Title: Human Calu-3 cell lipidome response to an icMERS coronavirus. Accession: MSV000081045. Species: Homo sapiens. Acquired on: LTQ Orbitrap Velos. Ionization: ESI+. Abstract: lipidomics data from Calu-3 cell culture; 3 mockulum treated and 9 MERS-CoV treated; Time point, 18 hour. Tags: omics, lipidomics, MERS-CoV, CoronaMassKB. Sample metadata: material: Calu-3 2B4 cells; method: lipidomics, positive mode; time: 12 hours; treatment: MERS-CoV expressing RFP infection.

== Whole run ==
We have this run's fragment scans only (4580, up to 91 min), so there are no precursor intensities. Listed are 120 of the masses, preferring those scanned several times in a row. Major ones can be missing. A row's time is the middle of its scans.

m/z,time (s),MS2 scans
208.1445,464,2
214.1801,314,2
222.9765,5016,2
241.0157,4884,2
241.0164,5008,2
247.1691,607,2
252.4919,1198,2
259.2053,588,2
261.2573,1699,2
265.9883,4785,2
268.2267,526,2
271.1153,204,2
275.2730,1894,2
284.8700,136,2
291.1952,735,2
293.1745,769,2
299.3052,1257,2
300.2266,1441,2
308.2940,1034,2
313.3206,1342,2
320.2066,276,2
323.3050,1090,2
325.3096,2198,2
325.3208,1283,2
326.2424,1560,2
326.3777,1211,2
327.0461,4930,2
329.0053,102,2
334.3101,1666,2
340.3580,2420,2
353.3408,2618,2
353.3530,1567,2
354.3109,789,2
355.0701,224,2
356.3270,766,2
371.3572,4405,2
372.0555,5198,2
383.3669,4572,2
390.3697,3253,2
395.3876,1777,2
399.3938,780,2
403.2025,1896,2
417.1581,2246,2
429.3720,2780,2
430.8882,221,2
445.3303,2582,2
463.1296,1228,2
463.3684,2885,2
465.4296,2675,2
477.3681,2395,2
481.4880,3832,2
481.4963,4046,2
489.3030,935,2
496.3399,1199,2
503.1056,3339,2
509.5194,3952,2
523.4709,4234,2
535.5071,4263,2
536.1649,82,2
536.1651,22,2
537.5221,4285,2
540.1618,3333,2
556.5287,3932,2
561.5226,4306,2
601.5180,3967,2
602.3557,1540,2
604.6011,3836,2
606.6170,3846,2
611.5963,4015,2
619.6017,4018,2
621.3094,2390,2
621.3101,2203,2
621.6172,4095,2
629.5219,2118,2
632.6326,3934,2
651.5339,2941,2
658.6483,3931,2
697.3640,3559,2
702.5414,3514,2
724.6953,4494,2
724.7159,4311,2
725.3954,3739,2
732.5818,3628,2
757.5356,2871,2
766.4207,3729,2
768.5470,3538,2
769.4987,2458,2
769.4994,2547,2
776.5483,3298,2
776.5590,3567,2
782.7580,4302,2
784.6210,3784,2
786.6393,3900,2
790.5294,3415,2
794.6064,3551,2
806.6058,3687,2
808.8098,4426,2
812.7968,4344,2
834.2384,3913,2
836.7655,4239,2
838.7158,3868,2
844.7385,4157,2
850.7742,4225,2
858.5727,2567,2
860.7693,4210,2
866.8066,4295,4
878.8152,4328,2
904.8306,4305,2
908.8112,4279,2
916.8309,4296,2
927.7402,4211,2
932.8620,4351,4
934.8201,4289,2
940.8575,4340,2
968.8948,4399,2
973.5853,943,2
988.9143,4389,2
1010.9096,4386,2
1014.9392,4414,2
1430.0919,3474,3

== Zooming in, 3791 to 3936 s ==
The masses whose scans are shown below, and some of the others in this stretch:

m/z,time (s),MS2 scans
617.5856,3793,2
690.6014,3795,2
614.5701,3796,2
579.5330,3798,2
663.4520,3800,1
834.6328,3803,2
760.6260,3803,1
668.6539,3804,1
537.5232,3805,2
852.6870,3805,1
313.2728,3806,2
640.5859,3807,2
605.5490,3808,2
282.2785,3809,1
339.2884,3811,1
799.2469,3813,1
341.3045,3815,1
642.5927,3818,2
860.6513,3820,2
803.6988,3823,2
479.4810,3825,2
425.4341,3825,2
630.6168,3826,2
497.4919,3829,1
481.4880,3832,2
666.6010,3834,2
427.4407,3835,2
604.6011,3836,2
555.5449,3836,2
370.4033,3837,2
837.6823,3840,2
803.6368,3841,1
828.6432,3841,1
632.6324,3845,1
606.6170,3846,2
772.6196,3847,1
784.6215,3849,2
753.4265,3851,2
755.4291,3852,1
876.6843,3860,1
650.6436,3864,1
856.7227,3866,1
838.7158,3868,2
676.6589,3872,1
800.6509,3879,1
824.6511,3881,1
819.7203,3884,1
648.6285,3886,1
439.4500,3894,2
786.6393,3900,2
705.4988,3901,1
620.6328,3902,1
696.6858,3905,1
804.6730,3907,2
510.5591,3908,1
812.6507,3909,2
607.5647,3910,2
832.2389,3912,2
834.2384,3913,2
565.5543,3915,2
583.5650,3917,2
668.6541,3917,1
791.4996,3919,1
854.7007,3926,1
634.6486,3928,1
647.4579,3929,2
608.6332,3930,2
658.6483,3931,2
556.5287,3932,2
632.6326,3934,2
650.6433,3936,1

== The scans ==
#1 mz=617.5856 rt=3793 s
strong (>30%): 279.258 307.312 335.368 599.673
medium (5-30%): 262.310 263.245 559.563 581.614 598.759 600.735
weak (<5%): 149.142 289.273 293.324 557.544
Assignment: Tentative composition C41H77O3+. This scan alone may not settle the call. Much of the strong signal is not assigned to this ion.

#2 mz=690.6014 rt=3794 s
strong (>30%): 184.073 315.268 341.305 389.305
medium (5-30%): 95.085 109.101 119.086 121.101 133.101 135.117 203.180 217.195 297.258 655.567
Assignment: Lipid: DG 18:0_22:4 (C43H76O5, [M+NH4]+).
Assigned peaks: 95.085 C7H11+ | 109.101 C8H13+ | 119.086 C9H11+ | 121.101 C9H13+ | 133.101 C10H13+ | 135.117 C10H15+ | 203.180 C15H23+ | 217.195 C16H25+ | 297.258 C22H33+ | 315.268 C22H35O+ | 341.305 C21H41O3+ | 389.305 C25H41O3+ | 655.567 C43H75O4+ loss of H2O + NH3

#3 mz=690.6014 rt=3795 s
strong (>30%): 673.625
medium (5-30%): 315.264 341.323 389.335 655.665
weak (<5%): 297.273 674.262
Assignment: Likely inorganic or metal-containing ion. Estimated probability 0.80.

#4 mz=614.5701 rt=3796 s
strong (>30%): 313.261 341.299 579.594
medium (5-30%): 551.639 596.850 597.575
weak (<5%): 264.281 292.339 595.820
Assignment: Tentative composition C37H76NO5+. This scan alone may not settle the call. Much of the strong signal is not assigned to this ion.

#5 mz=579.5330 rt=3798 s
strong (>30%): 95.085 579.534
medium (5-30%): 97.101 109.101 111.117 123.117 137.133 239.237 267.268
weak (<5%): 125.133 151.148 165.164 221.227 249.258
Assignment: Tentative composition C37H71O4+.
Assigned peaks: 95.085 C7H11+ | 97.101 C7H13+ | 109.101 C8H13+ | 111.117 C8H15+ | 123.117 C9H15+ | 125.133 C9H17+ | 137.133 C10H17+ | 151.148 C11H19+ | 165.164 C12H21+ | 221.227 C16H29+ | 239.237 C16H31O+ | 249.258 C18H33+ | 267.268 C18H35O+ | 579.534 precursor

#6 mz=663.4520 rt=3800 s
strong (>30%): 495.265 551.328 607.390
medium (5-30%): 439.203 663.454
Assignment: [M+H]+ of C42H63O4P; probably Tris(2,4-di-tert-butylphenyl)phosphate, CC(C)(C)c1ccc(OP(=O)(Oc2ccc(C(C)(C)C)cc2C(C)(C)C)Oc2ccc(C(C)(C)C)cc2C(C)(C)C)c(C(C)(C)C)c1 or a near isomer. Estimated probability 0.75. Likely class: Organic phosphoric acids and derivatives.
Chance of each structure for C42H63O4P [M+H]+: Tris(2,4-di-tert-butylphenyl)phosphate, CC(C)(C)c1ccc(OP(=O)(Oc2ccc(C(C)(C)C)cc2C(C)(C)C)Oc2ccc(C(C)(C)C)cc2C(C)(C)C)c(C(C)(C)C)c1: 40% | tris(3,5-ditert-butylphenyl) phosphate, CC(C)(C)c1cc(OP(=O)(Oc2cc(C(C)(C)C)cc(C(C)(C)C)c2)Oc2cc(C(C)(C)C)cc(C(C)(C)C)c2)cc(C(C)(C)C)c1: 4% | not listed: 56%
Assigned peaks: 439.203 C26H32O4P+ | 495.265 C30H40O4P+ | 551.328 C34H48O4P+ | 607.390 C38H56O4P+ loss of C4H8 | 663.454 precursor

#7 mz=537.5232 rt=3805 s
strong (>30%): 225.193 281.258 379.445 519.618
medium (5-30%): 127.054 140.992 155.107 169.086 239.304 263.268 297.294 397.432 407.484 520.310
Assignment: Tentative composition C35H69O3+. This ion alone may not settle the call. Much of the strong signal is not assigned to this ion.

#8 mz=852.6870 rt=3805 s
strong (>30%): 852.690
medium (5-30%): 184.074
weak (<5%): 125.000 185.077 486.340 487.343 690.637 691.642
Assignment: ether phosphatidylcholine; PC O-42:4; C50H94NO7P; [M+H]+.
Assigned peaks: 125.000 C2H6O4P+ | 184.074 C5H15NO4P+ | 690.637 C44H84NO4+ | 852.690 precursor

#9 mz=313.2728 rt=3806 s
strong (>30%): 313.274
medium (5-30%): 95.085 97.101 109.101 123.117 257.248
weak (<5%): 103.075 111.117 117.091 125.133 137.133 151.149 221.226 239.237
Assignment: Ion formula C19H37O3+; adduct and structure open. Estimated probability 1.00. Likely class: Glycerolipids.
Assigned peaks: 95.085 C7H11+ | 97.101 C7H13+ | 103.075 C5H11O2+ | 109.101 C8H13+ | 111.117 C8H15+ | 117.091 C6H13O2+ | 123.117 C9H15+ | 137.133 C10H17+ | 151.149 C11H19+ | 221.226 C16H29+ loss of C3H8O3 | 239.237 C16H31O+ loss of C3H6O2 | 257.248 C16H33O2+ loss of C3H4O | 313.274 precursor

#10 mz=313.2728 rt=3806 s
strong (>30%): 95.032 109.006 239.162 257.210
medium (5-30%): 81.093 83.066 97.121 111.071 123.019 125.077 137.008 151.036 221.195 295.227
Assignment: Tentative composition C19H37O3+. Much of the strong signal is not assigned to this ion.

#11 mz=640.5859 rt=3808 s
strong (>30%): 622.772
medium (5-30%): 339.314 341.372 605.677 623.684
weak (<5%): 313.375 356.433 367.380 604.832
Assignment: Ion formula C39H78NO5+; adduct and structure open. This scan alone may not settle the call. Much of the strong signal is not assigned to this ion.

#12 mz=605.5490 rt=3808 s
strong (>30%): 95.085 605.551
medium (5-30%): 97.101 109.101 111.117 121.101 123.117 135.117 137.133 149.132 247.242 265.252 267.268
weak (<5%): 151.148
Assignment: Likely formula C39H74O5 ([M+H-H2O]+, ion C39H73O4+). Estimated probability 0.95. Likely class: Glycerolipids.
Assigned peaks: 95.085 C7H11+ | 97.101 C7H13+ | 109.101 C8H13+ | 111.117 C8H15+ | 121.101 C9H13+ | 123.117 C9H15+ | 135.117 C10H15+ | 137.133 C10H17+ | 149.132 C11H17+ | 151.148 C11H19+ | 247.242 C18H31+ | 265.252 C18H33O+ | 267.268 C18H35O+ | 605.551 precursor

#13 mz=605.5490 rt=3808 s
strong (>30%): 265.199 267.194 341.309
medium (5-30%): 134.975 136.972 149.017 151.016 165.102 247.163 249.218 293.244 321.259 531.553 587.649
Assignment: Tentative composition C39H73O4+. This scan alone may not settle the call.

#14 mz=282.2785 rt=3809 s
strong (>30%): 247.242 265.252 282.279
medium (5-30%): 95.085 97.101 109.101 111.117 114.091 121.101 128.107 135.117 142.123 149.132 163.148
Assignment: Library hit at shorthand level: FA 18:1 amide | C18H35NO | [M+H]+. (fatty acid amide).
Assigned peaks: 95.085 C7H11+ | 97.101 C7H13+ | 109.101 C8H13+ | 111.117 C8H15+ | 114.091 C6H12NO+ | 121.101 C9H13+ | 128.107 C7H14NO+ | 135.117 C10H15+ | 142.123 C8H16NO+ | 149.132 C11H17+ | 247.242 C18H31+ loss of H2O + NH3 | 265.252 C18H33O+ loss of NH3 | 282.279 precursor

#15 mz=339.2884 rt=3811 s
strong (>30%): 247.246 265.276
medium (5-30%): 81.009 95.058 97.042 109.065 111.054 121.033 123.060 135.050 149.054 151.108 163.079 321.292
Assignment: Tentative composition C21H39O3+. This scan alone may not settle the call. Much of the strong signal is not assigned to this ion.

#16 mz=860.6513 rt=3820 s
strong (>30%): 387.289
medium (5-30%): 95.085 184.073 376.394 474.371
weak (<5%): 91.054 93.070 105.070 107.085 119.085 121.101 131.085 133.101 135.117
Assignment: Ion formula C51H91NO7P+; adduct and structure open. Estimated probability 0.93. Likely class: Glycerophospholipids.
Assigned peaks: 91.054 C7H7+ | 93.070 C7H9+ | 95.085 C7H11+ | 119.085 C9H11+ | 184.073 C5H15NO4P+ | 376.394 C26H50N+ | 387.289 C25H39O3+ | 474.371 C26H53NO4P+

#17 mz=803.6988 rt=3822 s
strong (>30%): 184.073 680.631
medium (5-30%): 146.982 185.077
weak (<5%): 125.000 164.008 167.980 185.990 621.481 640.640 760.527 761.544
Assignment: Likely formula C46H95N2O6P ([M+H]+, ion C46H96N2O6P+). Estimated probability 0.95. Likely class: Sphingolipids.
Assigned peaks: 184.073 C5H15NO4P+

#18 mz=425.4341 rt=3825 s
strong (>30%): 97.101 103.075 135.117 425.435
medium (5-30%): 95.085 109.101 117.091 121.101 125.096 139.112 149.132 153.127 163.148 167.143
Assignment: Ion formula C28H57O2+; adduct and structure open. Estimated probability 0.98.
Assigned peaks: 95.085 C7H11+ | 97.101 C7H13+ | 103.075 C5H11O2+ | 109.101 C8H13+ | 117.091 C6H13O2+ | 121.101 C9H13+ | 125.096 C8H13O+ | 135.117 C10H15+ | 139.112 C9H15O+ | 149.132 C11H17+ | 153.127 C10H17O+ | 163.148 C12H19+ | 167.143 C11H19O+ | 425.435 precursor

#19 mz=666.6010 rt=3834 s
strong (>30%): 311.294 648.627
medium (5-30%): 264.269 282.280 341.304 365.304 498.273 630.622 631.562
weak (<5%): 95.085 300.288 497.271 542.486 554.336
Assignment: diacylglycerol; DG 18:0_20:2; C41H76O5; [M+NH4]+. Double-bond positions are not determined.
Assigned peaks: 95.085 C7H11+ | 264.269 C18H34N+ | 282.280 C18H36NO+ | 311.294 C20H39O2+ | 341.304 C21H41O3+ | 365.304 C23H41O3+

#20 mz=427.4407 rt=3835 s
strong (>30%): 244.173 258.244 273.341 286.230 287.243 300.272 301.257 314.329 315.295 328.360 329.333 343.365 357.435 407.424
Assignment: No confident formula. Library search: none.

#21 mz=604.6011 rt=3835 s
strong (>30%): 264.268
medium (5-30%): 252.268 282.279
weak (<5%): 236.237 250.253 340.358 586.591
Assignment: ceramide; Cer 18:1;O2/22:0; C40H79NO3; [M+H-H2O]+.
Assigned peaks: 236.237 C16H30N+ | 252.268 C17H34N+ | 264.268 C18H34N+ | 282.279 C18H36NO+

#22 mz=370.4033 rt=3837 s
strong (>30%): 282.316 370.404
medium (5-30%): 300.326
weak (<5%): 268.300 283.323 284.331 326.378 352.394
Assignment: Ion formula C24H52NO+; adduct and structure open. Estimated probability 0.99. Likely class: Organonitrogen compounds.
Assigned peaks: 282.316 C19H40N+ loss of C5H12O | 284.331 C19H42N+ loss of C5H10O | 300.326 C19H42NO+ loss of C5H10 | 352.394 C24H50N+ loss of H2O | 370.404 precursor

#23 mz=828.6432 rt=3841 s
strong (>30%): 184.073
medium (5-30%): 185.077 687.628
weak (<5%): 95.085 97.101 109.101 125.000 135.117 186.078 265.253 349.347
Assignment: Ion formula C47H91NO8P+; adduct and structure open. Estimated probability 0.98. Likely class: Glycerophospholipids.
Assigned peaks: 184.073 C5H15NO4P+ | 687.628 C45H83O4+

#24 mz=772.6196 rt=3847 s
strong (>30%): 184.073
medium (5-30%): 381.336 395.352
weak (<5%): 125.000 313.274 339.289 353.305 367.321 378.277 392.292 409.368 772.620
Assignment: Lipid: PC O-36:2 (C44H86NO7P, [M+H]+).
Assigned peaks: 184.073 C5H15NO4P+ | 367.321 C23H43O3+ | 381.336 C24H45O3+ | 395.352 C25H47O3+ | 772.620 precursor

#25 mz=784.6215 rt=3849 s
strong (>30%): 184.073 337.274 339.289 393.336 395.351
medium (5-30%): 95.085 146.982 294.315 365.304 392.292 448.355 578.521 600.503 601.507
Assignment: Ion formula C45H87NO7P+; adduct and structure open. Estimated probability 0.97. Likely class: Glycerophospholipids.
Assigned peaks: 95.085 C7H11+ | 184.073 C5H15NO4P+ | 294.315 C20H40N+ | 337.274 C21H37O3+ | 339.289 C21H39O3+ | 365.304 C23H41O3+ | 392.292 C20H43NO4P+ | 393.336 C25H45O3+ | 395.351 C25H47O3+ | 448.355 C24H51NO4P+

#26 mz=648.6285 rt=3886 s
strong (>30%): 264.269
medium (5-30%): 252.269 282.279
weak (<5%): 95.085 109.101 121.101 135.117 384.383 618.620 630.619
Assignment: Cer 18:1;O2/24:1, C42H81NO3, [M+H]+; ceramide by its class-specific fragments. Double-bond positions are not determined.
Assigned peaks: 252.269 C17H34N+ | 264.269 C18H34N+ | 282.279 C18H36NO+

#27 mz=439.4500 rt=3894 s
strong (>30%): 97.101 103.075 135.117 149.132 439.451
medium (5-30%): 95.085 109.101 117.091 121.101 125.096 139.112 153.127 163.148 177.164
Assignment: Ion formula C29H59O2+; adduct and structure open. Estimated probability 0.95. Likely class: Fatty Acyls.
Assigned peaks: 95.085 C7H11+ | 97.101 C7H13+ | 103.075 C5H11O2+ | 109.101 C8H13+ | 117.091 C6H13O2+ | 121.101 C9H13+ | 125.096 C8H13O+ | 135.117 C10H15+ | 139.112 C9H15O+ | 149.132 C11H17+ | 153.127 C10H17O+ | 163.148 C12H19+ | 177.164 C13H21+ | 439.451 precursor

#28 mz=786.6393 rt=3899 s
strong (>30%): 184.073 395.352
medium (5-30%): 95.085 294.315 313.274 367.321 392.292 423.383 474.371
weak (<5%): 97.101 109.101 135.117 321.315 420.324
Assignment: Ion formula C45H89NO7P+; adduct and structure open. Estimated probability 1.00. Likely class: Glycerophospholipids.
Assigned peaks: 95.085 C7H11+ | 97.101 C7H13+ | 109.101 C8H13+ | 184.073 C5H15NO4P+ | 294.315 C20H40N+ | 313.274 C19H37O3+ | 321.315 C22H41O+ | 367.321 C23H43O3+ | 392.292 C20H43NO4P+ | 395.352 C25H47O3+ | 423.383 C27H51O3+ | 474.371 C26H53NO4P+

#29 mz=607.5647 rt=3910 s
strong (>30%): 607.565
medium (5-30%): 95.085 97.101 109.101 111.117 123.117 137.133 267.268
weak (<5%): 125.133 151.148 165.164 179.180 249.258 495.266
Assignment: Ion formula C39H75O4+; adduct and structure open. Estimated probability 1.00. Likely class: Glycerolipids.
Assigned peaks: 95.085 C7H11+ | 97.101 C7H13+ | 109.101 C8H13+ | 111.117 C8H15+ | 123.117 C9H15+ | 125.133 C9H17+ | 137.133 C10H17+ | 151.148 C11H19+ | 165.164 C12H21+ | 249.258 C18H33+ | 267.268 C18H35O+ | 607.565 precursor

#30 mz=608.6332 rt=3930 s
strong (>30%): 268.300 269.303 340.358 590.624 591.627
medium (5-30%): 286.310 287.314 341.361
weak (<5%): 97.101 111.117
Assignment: Likely formula C40H81NO2 ([M+H]+, ion C40H82NO2+). Estimated probability 0.98.
Chance of each structure for C40H81NO2 [M+H]+: N-[(2S,3R)-3-hydroxyoctadecan-2-yl]docosanamide, CCCCCCCCCCCCCCCCCCCCCC(=O)NC(C)C(O)CCCCCCCCCCCCCCC: 22% | CCCCCCCCCCCCCCCCCCCCCC(=O)NC(CO)CCCCCCCCCCCCCCCC (in silico): 3% | not listed: 75%
Assigned peaks: 268.300 C18H38N+ | 286.310 C18H40NO+ | 340.358 C22H46NO+ | 590.624 C40H80NO+ loss of H2O

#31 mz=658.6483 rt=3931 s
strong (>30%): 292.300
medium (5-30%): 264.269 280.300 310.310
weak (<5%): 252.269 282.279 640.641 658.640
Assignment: Ion formula C44H84NO2+; adduct and structure open. Estimated probability 1.00. Likely class: Sphingolipids.
Assigned peaks: 264.269 C18H34N+ | 280.300 C19H38N+ | 292.300 C20H38N+ | 310.310 C20H40NO+

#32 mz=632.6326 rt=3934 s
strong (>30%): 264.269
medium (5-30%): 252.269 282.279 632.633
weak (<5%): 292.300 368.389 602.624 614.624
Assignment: Fragments are those of a ceramide. Mass fits Cer 18:1;O2/24:0, C42H83NO3, as [M+H-H2O]+. Double-bond positions are not determined.
Assigned peaks: 252.269 C17H34N+ | 264.269 C18H34N+ | 282.279 C18H36NO+ | 632.633 precursor

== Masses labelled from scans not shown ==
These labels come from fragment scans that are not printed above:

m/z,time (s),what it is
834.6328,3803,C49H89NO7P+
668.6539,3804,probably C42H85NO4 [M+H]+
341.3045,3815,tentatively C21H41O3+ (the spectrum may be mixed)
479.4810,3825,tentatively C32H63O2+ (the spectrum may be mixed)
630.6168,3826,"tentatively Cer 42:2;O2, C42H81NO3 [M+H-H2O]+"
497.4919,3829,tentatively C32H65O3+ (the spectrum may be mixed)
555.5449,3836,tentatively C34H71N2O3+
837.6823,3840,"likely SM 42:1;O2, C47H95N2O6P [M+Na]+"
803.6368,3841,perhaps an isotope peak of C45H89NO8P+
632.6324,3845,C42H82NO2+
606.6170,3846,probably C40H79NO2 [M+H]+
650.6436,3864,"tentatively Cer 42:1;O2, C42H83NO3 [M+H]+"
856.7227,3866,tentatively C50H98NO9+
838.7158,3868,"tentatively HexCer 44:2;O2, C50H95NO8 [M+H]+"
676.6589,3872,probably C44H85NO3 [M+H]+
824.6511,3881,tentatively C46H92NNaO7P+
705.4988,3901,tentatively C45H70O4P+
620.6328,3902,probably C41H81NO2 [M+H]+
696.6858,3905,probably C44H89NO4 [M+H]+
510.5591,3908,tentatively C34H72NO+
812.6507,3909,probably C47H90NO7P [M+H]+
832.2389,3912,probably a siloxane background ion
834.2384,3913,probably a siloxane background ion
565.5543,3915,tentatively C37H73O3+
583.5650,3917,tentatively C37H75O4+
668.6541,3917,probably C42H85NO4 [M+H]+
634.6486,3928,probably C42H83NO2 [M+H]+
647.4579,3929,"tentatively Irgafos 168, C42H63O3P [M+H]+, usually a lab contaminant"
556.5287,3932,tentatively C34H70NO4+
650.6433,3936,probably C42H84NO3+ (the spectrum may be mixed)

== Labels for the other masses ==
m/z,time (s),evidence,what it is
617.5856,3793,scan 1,tentatively C41H77O3+ (the spectrum may be mixed)
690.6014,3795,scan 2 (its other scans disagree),"DG 18:0_22:4, C43H76O5 [M+NH4]+"
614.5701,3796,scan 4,tentatively C37H76NO5+ (the spectrum may be mixed)
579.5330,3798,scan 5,tentatively C37H71O4+
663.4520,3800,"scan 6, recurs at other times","likely Tris(2,4-di-tert-butylphenyl)phosphate or an isomer, C42H63O4P [M+H]+, usually a lab contaminant (perhaps background, or a peak's tail)"
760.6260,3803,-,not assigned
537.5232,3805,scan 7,tentatively C35H69O3+ (the spectrum may be mixed)
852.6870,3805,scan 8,"PC O-42:4, C50H94NO7P [M+H]+"
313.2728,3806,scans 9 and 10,C19H37O3+
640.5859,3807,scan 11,probably C39H78NO5+ (the spectrum may be mixed)
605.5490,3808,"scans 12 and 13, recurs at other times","probably C39H74O5 [M+H-H2O]+ (perhaps background, or a peak's tail)"
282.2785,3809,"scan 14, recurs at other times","putatively FA 18:1 amide, C18H35NO [M+H]+, usually a lab contaminant (perhaps background, or a peak's tail)"
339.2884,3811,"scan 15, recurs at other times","tentatively C21H39O3+ (the spectrum may be mixed) (perhaps background, or a peak's tail)"
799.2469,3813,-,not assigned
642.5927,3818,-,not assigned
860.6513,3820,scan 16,C51H91NO7P+
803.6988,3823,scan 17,probably C46H95N2O6P [M+H]+
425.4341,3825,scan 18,C28H57O2+
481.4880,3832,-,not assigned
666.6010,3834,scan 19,"DG 18:0_20:2, C41H76O5 [M+NH4]+"
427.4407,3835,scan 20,not assigned
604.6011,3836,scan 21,"Cer 18:1;O2/22:0, C40H79NO3 [M+H-H2O]+"
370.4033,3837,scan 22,C24H52NO+
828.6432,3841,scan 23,C47H91NO8P+
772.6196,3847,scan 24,"PC O-36:2, C44H86NO7P [M+H]+"
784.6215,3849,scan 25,C45H87NO7P+
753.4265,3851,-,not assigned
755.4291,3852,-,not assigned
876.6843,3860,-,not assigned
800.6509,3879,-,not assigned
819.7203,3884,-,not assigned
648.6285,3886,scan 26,"Cer 18:1;O2/24:1, C42H81NO3 [M+H]+"
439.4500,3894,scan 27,C29H59O2+
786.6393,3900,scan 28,C45H89NO7P+
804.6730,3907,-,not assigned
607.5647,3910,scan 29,C39H75O4+
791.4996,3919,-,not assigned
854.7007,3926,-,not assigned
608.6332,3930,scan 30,probably C40H81NO2 [M+H]+
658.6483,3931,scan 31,C44H84NO2+
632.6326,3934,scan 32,"Cer 18:1;O2/24:0, C42H83NO3 [M+H-H2O]+"